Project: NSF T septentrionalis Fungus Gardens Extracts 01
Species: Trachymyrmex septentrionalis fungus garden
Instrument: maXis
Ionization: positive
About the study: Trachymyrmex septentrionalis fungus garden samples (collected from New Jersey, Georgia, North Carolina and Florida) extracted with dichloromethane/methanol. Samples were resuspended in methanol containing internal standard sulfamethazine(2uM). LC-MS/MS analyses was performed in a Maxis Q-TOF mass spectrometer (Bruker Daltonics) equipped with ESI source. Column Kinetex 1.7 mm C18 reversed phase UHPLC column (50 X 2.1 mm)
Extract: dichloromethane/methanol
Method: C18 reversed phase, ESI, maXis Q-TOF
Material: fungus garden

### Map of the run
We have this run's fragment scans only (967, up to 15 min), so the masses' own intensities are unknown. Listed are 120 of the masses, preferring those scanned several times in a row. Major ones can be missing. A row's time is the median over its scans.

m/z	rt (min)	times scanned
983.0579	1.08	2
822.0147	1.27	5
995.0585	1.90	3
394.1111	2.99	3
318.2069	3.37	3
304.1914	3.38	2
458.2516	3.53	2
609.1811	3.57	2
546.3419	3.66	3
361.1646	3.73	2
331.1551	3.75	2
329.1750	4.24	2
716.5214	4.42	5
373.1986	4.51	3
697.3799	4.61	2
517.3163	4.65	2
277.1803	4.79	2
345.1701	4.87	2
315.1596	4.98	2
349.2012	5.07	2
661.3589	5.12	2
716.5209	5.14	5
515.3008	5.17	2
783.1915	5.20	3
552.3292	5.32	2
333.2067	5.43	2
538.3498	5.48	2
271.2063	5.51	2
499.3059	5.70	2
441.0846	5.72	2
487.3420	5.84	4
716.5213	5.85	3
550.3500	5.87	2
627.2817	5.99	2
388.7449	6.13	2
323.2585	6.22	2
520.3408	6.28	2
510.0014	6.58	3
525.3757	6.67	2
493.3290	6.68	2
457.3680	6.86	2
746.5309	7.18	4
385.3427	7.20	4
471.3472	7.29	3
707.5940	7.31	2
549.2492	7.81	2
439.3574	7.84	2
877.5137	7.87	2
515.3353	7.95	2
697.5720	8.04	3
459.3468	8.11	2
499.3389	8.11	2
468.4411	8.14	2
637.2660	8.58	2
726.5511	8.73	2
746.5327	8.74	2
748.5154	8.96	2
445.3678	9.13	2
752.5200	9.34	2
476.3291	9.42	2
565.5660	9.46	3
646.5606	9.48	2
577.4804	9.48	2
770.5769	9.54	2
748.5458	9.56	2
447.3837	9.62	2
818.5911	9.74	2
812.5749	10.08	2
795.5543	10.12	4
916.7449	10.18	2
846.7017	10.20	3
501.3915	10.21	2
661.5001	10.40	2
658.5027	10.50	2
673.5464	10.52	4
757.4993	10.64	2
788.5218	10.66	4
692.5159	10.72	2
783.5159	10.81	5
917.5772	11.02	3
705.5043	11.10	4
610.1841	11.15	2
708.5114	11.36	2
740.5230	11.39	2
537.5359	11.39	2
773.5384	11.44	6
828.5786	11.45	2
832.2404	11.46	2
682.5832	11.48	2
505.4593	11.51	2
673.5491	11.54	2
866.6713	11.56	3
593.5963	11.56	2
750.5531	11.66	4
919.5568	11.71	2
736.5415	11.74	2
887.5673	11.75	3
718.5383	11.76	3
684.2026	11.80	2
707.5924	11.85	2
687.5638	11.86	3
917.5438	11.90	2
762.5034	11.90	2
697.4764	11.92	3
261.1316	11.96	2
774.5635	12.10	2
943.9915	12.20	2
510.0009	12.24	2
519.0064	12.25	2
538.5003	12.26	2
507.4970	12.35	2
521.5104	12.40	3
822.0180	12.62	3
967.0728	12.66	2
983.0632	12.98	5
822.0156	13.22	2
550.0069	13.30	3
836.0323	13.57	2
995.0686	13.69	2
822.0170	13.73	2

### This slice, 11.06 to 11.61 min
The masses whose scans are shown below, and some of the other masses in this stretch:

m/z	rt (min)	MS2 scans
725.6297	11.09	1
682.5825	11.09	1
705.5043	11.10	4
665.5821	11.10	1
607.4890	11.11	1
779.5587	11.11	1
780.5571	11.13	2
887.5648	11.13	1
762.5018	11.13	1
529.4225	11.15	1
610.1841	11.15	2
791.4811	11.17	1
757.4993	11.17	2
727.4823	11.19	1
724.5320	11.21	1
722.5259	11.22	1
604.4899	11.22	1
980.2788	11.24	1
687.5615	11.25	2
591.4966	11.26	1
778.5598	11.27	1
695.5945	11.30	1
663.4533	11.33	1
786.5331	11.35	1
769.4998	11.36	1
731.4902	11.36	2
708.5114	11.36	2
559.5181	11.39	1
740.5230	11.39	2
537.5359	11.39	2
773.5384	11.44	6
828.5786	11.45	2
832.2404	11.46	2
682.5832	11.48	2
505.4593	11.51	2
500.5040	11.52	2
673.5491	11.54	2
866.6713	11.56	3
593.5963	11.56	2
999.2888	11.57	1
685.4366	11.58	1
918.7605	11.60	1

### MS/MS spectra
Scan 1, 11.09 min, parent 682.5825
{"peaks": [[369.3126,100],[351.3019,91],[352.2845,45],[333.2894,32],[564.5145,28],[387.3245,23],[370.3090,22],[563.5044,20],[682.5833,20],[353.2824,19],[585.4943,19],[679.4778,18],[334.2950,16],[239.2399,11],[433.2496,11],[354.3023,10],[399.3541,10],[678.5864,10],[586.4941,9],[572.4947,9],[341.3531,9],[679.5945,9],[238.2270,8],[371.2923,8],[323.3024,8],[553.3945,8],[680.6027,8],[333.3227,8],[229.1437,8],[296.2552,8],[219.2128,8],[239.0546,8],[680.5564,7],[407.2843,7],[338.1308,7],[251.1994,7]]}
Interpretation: Ion formula probably C40H77N2O6+. What was isolated is the M+1 isotope of that ion.

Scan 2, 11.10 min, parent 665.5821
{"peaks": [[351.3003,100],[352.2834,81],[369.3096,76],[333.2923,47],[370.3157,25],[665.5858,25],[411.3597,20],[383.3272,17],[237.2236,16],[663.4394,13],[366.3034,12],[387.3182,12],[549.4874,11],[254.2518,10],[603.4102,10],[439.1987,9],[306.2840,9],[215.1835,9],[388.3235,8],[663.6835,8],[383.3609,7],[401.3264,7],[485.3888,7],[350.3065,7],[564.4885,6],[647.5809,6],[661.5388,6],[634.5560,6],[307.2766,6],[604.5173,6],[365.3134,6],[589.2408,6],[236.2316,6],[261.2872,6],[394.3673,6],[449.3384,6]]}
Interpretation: Ion formula probably C40H77N2O5+. This scan alone may not settle the call.
Peak formulas, by exact mass:
  665.5858 C40H77N2O5+ precursor
  549.4874 C35H65O4+
  411.3597 C24H47N2O3+
  401.3264 C23H45O5+
  394.3673 C25H48NO2+
  383.3272 C22H43N2O3+
  369.3096 C21H41N2O3+
  352.2834 C21H38NO3+
  351.3003 C21H39N2O2+
  350.3065 C22H40NO2+
Candidates for C40H76N2O5 [M+H]+, with the chance of each:
  CCCCCCCCCCCCCC(CC(=O)NC(CCCN)C(=O)O)OC(=O)CCCCCCCCCC1CC1CCCCCC (6%)
  CCCCCCCCCC=CCCCCCCCC(=O)OC(CCCCCCCC)CCCCCCC(=O)NC(CCCN)C(=O)O (4%)
  none of these (90%)

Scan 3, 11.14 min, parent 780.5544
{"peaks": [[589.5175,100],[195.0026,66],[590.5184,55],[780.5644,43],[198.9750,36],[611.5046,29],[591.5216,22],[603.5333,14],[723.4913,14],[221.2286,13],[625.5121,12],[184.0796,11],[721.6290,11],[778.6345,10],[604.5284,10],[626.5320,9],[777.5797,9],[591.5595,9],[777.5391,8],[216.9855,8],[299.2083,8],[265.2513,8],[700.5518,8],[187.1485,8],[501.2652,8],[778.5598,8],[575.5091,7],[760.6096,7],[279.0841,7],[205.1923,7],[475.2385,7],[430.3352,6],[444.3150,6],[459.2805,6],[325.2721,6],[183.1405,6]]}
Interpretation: Ion formula probably C44H79NO8P+. Likely class: Glycerophospholipids.
Peak formulas, by exact mass:
  611.5046 C40H67O4+
  604.5284 C38H70NO4+
  603.5333 C39H71O4+
  589.5175 C38H69O4+
  325.2721 C20H37O3+
  265.2513 C18H33O+
  187.1485 C14H19+

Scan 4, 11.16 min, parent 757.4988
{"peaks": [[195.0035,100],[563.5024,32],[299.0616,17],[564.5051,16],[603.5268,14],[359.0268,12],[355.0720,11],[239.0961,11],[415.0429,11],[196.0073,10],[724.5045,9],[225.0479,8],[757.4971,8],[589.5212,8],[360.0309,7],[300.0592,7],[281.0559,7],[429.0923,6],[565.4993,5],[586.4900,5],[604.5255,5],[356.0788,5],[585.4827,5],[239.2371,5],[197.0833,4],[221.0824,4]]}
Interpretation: Ion formula probably C39H75NaO10P+.
Peak formulas, by exact mass:
  757.4971 C39H75NaO10P+ precursor
  589.5212 C38H69O4+
  585.4827 C36H66NaO4+
  239.2371 C16H31O+
  195.0035 C3H9NaO6P+

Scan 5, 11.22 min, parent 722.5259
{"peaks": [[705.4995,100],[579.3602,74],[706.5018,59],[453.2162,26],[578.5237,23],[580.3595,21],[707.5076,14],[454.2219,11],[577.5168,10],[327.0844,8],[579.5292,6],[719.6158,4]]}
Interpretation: Ion formula probably C45H73NO4P+. This ion alone may not settle the call.
Peak formulas, by exact mass:
  705.4995 C45H70O4P+ (loss of NH3)
  579.3602 C36H52O4P+

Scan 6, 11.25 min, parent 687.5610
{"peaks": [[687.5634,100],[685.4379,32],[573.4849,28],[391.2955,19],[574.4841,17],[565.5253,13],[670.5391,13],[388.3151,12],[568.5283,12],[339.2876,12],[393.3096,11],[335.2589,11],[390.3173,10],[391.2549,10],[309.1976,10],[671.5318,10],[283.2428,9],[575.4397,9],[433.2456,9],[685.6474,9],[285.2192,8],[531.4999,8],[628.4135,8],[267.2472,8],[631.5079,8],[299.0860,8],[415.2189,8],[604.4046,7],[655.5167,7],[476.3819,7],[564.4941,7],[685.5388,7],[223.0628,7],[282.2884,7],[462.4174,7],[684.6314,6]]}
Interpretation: Ion formula probably C40H76N2NaO5+. This ion alone may not settle the call.
Peak formulas, by exact mass:
  687.5634 C40H76N2NaO5+ precursor
  671.5318 C39H72N2NaO5+ (loss of CH4)
  670.5391 C40H73NNaO5+ (loss of NH3)
  575.4397 C32H60N2NaO5+
  574.4841 C36H64NO4+
  568.5283 C35H70NO4+
  565.5253 C33H70N2NaO3+
  564.4941 C33H67NNaO4+
  391.2955 C23H39N2O3+
  391.2549 C20H36N2NaO4+
  335.2589 C21H35O3+
  285.2192 C18H30NaO+
  283.2428 C21H31+

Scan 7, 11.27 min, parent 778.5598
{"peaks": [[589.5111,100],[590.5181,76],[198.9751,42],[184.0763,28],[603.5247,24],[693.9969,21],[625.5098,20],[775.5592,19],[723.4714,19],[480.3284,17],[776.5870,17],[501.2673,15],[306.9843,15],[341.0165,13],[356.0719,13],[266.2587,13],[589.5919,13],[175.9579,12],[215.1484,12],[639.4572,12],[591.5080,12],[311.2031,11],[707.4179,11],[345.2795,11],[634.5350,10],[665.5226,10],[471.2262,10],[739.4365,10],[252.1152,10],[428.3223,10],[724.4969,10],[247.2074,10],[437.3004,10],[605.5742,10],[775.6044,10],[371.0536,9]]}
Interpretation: Ion formula probably C41H81NO10P+.
Peak formulas, by exact mass:
  665.5226 C39H71NO7+•
  639.4572 C33H68O9P+
  591.5080 C34H72O5P+
  589.5919 C40H77O2+
  437.3004 C22H46O6P+
  345.2795 C23H37O2+
  184.0763 C12H10NO+

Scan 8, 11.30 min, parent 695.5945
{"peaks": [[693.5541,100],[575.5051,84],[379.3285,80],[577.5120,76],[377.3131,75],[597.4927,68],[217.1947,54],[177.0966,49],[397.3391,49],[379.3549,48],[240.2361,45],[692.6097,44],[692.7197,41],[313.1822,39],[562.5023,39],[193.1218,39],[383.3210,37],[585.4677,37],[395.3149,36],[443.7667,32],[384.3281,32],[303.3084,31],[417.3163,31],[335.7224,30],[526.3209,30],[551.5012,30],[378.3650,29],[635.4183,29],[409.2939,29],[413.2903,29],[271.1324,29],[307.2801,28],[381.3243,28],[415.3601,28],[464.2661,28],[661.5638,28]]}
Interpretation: Ion formula probably C46H79O4+. This scan alone may not settle the call. Some main peaks are unassigned, so the spectrum may be mixed.

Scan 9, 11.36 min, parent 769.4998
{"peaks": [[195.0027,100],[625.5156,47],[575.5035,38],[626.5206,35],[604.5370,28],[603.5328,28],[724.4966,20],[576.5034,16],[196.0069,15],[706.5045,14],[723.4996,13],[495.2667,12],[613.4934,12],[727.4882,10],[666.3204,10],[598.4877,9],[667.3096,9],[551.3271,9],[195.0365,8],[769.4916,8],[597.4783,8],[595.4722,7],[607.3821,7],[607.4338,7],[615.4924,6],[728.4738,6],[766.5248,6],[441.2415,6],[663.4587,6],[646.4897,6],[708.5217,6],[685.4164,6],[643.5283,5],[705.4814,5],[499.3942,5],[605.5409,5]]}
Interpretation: Ion formula probably C40H75NaO10P+.
Peak formulas, by exact mass:
  769.4916 C40H75NaO10P+ precursor
  727.4882 C38H73NaO9P+ (loss of C2H2O)
  705.4814 C39H71NaO7P+ (loss of CH2O2 + H2O)
  643.5283 C39H72NaO5+
  595.4722 C39H63O4+
  575.5035 C37H67O4+
  499.3942 C27H56NaO6+
  495.2667 C21H45NaO9P+
  441.2415 C23H38O6P+
  195.0027 C3H9NaO6P+

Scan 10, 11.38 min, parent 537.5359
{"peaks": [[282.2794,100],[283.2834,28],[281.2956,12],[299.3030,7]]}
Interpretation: Ion C34H69N2O2+, likely [M+H]+ of C34H68N2O2; structure open. This scan alone may not settle the call.
Peak formulas, by exact mass:
  282.2794 C18H36NO+
  281.2956 C18H37N2+
Candidates for C34H68N2O2 [M+H]+, with the chance of each:
  N-[2-(hexadecanoylamino)ethyl]hexadecanamide, CCCCCCCCCCCCCCCC(=O)NCCNC(=O)CCCCCCCCCCCCCCC (45%)
  none of these (55%)

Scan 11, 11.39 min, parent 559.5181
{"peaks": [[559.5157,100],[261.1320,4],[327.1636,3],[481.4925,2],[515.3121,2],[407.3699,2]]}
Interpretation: Comes out with scan 10, and the two masses fit one molecule, C34H68N2O2, as [M+H]+ there and [M+Na]+ here. That would make the ion C34H68N2NaO2+.

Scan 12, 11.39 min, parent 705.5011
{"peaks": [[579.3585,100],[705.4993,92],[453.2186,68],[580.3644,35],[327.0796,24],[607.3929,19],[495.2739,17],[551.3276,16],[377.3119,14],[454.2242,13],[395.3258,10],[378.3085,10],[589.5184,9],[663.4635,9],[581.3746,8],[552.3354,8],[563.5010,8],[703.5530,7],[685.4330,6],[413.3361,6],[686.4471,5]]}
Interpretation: Ion formula probably C45H70O4P+.
Peak formulas, by exact mass:
  705.4993 C45H70O4P+ precursor
  607.3929 C38H56O4P+ (loss of C7H14)
  581.3746 C36H54O4P+
  579.3585 C36H52O4P+
  551.3276 C34H48O4P+
  453.2186 C27H34O4P+
Candidates for C45H69O4P [M+H]+, with the chance of each:
  tris(4-nonylphenyl) phosphate, CCCCCCCCCc1ccc(OP(=O)(Oc2ccc(CCCCCCCCC)cc2)Oc2ccc(CCCCCCCCC)cc2)cc1 (9%)
  tris(2-nonylphenyl) phosphate, CCCCCCCCCc1ccccc1OP(=O)(Oc1ccccc1CCCCCCCCC)Oc1ccccc1CCCCCCCCC (4%)
  none of these (87%)

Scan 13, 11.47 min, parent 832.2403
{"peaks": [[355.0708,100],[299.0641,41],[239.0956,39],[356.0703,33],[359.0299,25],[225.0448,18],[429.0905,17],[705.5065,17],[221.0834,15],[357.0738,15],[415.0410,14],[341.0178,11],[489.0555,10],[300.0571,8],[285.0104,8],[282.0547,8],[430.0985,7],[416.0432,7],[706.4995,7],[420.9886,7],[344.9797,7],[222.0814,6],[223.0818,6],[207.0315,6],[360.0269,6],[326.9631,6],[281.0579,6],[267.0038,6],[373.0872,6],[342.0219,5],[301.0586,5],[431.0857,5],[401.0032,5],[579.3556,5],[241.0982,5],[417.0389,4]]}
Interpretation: Reads as siloxane background ion. This scan alone may not settle the call.

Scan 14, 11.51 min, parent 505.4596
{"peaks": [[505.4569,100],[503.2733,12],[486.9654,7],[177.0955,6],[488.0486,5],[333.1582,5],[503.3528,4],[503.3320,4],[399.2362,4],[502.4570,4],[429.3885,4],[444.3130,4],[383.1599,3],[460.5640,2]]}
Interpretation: Ion formula probably C31H62NaO3+. This ion alone may not settle the call.

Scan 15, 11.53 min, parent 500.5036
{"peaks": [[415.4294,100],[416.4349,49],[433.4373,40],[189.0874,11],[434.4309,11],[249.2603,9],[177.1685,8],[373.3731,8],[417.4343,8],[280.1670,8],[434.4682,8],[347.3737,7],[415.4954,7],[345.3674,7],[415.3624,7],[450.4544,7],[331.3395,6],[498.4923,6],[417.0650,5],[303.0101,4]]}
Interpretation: Ion formula probably C31H66NO3+. This scan alone may not settle the call.

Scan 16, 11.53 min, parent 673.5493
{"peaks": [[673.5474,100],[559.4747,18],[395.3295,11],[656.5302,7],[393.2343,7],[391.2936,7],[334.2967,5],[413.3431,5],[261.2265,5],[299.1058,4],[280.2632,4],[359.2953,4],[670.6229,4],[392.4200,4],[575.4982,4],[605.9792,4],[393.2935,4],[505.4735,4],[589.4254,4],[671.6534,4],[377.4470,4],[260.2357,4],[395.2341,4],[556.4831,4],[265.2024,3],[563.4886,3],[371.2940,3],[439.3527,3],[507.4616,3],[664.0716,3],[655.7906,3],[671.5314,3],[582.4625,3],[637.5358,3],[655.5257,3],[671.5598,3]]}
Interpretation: Ion formula C39H74N2NaO5+; adduct and structure open. This ion alone may not settle the call.

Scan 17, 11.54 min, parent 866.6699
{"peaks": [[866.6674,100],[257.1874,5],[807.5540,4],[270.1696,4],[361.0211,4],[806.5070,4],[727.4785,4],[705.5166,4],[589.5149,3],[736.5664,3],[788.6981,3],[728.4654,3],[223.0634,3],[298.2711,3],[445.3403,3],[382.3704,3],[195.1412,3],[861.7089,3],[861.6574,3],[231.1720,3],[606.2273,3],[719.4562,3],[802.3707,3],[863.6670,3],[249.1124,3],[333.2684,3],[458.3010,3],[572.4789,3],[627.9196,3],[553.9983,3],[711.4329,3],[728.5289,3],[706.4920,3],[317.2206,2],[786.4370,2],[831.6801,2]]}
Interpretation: Ion formula probably C48H93NNaO10+. This ion alone may not settle the call.

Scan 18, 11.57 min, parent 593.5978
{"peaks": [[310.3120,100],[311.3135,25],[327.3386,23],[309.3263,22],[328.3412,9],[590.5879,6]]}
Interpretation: Ion formula C38H77N2O2+; adduct and structure open. This scan alone may not settle the call.

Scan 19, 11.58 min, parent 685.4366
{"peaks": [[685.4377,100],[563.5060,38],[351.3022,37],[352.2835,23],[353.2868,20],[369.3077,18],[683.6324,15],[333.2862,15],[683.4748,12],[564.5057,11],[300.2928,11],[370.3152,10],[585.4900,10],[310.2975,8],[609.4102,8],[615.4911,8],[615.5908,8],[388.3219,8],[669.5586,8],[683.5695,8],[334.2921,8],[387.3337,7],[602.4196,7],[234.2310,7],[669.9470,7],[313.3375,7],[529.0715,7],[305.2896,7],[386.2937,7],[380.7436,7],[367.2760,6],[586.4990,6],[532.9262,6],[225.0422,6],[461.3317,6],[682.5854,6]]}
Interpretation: Ion formula probably C42H63NaO4P+. This ion alone may not settle the call.

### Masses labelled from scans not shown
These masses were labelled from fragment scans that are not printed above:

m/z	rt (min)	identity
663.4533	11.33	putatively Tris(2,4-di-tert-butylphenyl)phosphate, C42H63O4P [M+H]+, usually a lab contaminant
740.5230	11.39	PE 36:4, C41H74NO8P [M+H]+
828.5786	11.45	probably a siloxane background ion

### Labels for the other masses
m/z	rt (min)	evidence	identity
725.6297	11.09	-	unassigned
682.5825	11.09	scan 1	perhaps an isotope peak of C40H77N2O6+
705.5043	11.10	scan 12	tentatively C45H70O4P+
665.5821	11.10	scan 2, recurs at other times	tentatively C40H77N2O5+ (perhaps background, or a peak's tail)
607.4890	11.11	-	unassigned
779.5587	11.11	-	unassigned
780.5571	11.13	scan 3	tentatively C44H79NO8P+
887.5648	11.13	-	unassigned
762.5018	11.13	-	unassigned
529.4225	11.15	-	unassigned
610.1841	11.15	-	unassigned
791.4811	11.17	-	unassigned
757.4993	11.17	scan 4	tentatively C39H75NaO10P+
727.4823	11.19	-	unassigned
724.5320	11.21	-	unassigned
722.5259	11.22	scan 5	tentatively C45H73NO4P+
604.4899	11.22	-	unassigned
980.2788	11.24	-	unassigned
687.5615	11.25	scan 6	tentatively C40H76N2NaO5+
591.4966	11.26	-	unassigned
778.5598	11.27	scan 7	tentatively C41H81NO10P+
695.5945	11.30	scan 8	tentatively C46H79O4+ (the spectrum may be mixed)
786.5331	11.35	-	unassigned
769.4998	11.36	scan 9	tentatively C40H75NaO10P+
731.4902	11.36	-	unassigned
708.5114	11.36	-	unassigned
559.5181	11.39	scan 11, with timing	probably [M+Na]+ of the molecule that gives 537.5359 (C34H68N2O2)
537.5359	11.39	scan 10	probably C34H68N2O2 [M+H]+
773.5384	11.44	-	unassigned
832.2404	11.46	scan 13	probably a siloxane background ion
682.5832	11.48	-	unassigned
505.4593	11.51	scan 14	tentatively C31H62NaO3+
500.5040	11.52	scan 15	tentatively C31H66NO3+
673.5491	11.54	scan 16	probably C39H74N2NaO5+
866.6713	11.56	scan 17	tentatively C48H93NNaO10+
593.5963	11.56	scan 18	probably C38H77N2O2+
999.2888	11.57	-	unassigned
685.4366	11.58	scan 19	tentatively C42H63NaO4P+
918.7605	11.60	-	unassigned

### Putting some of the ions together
- At 11.39 min, 2 masses probably come from one molecule, C34H68N2O2: 537.5359 [M+H]+ and 559.5181 [M+Na]+.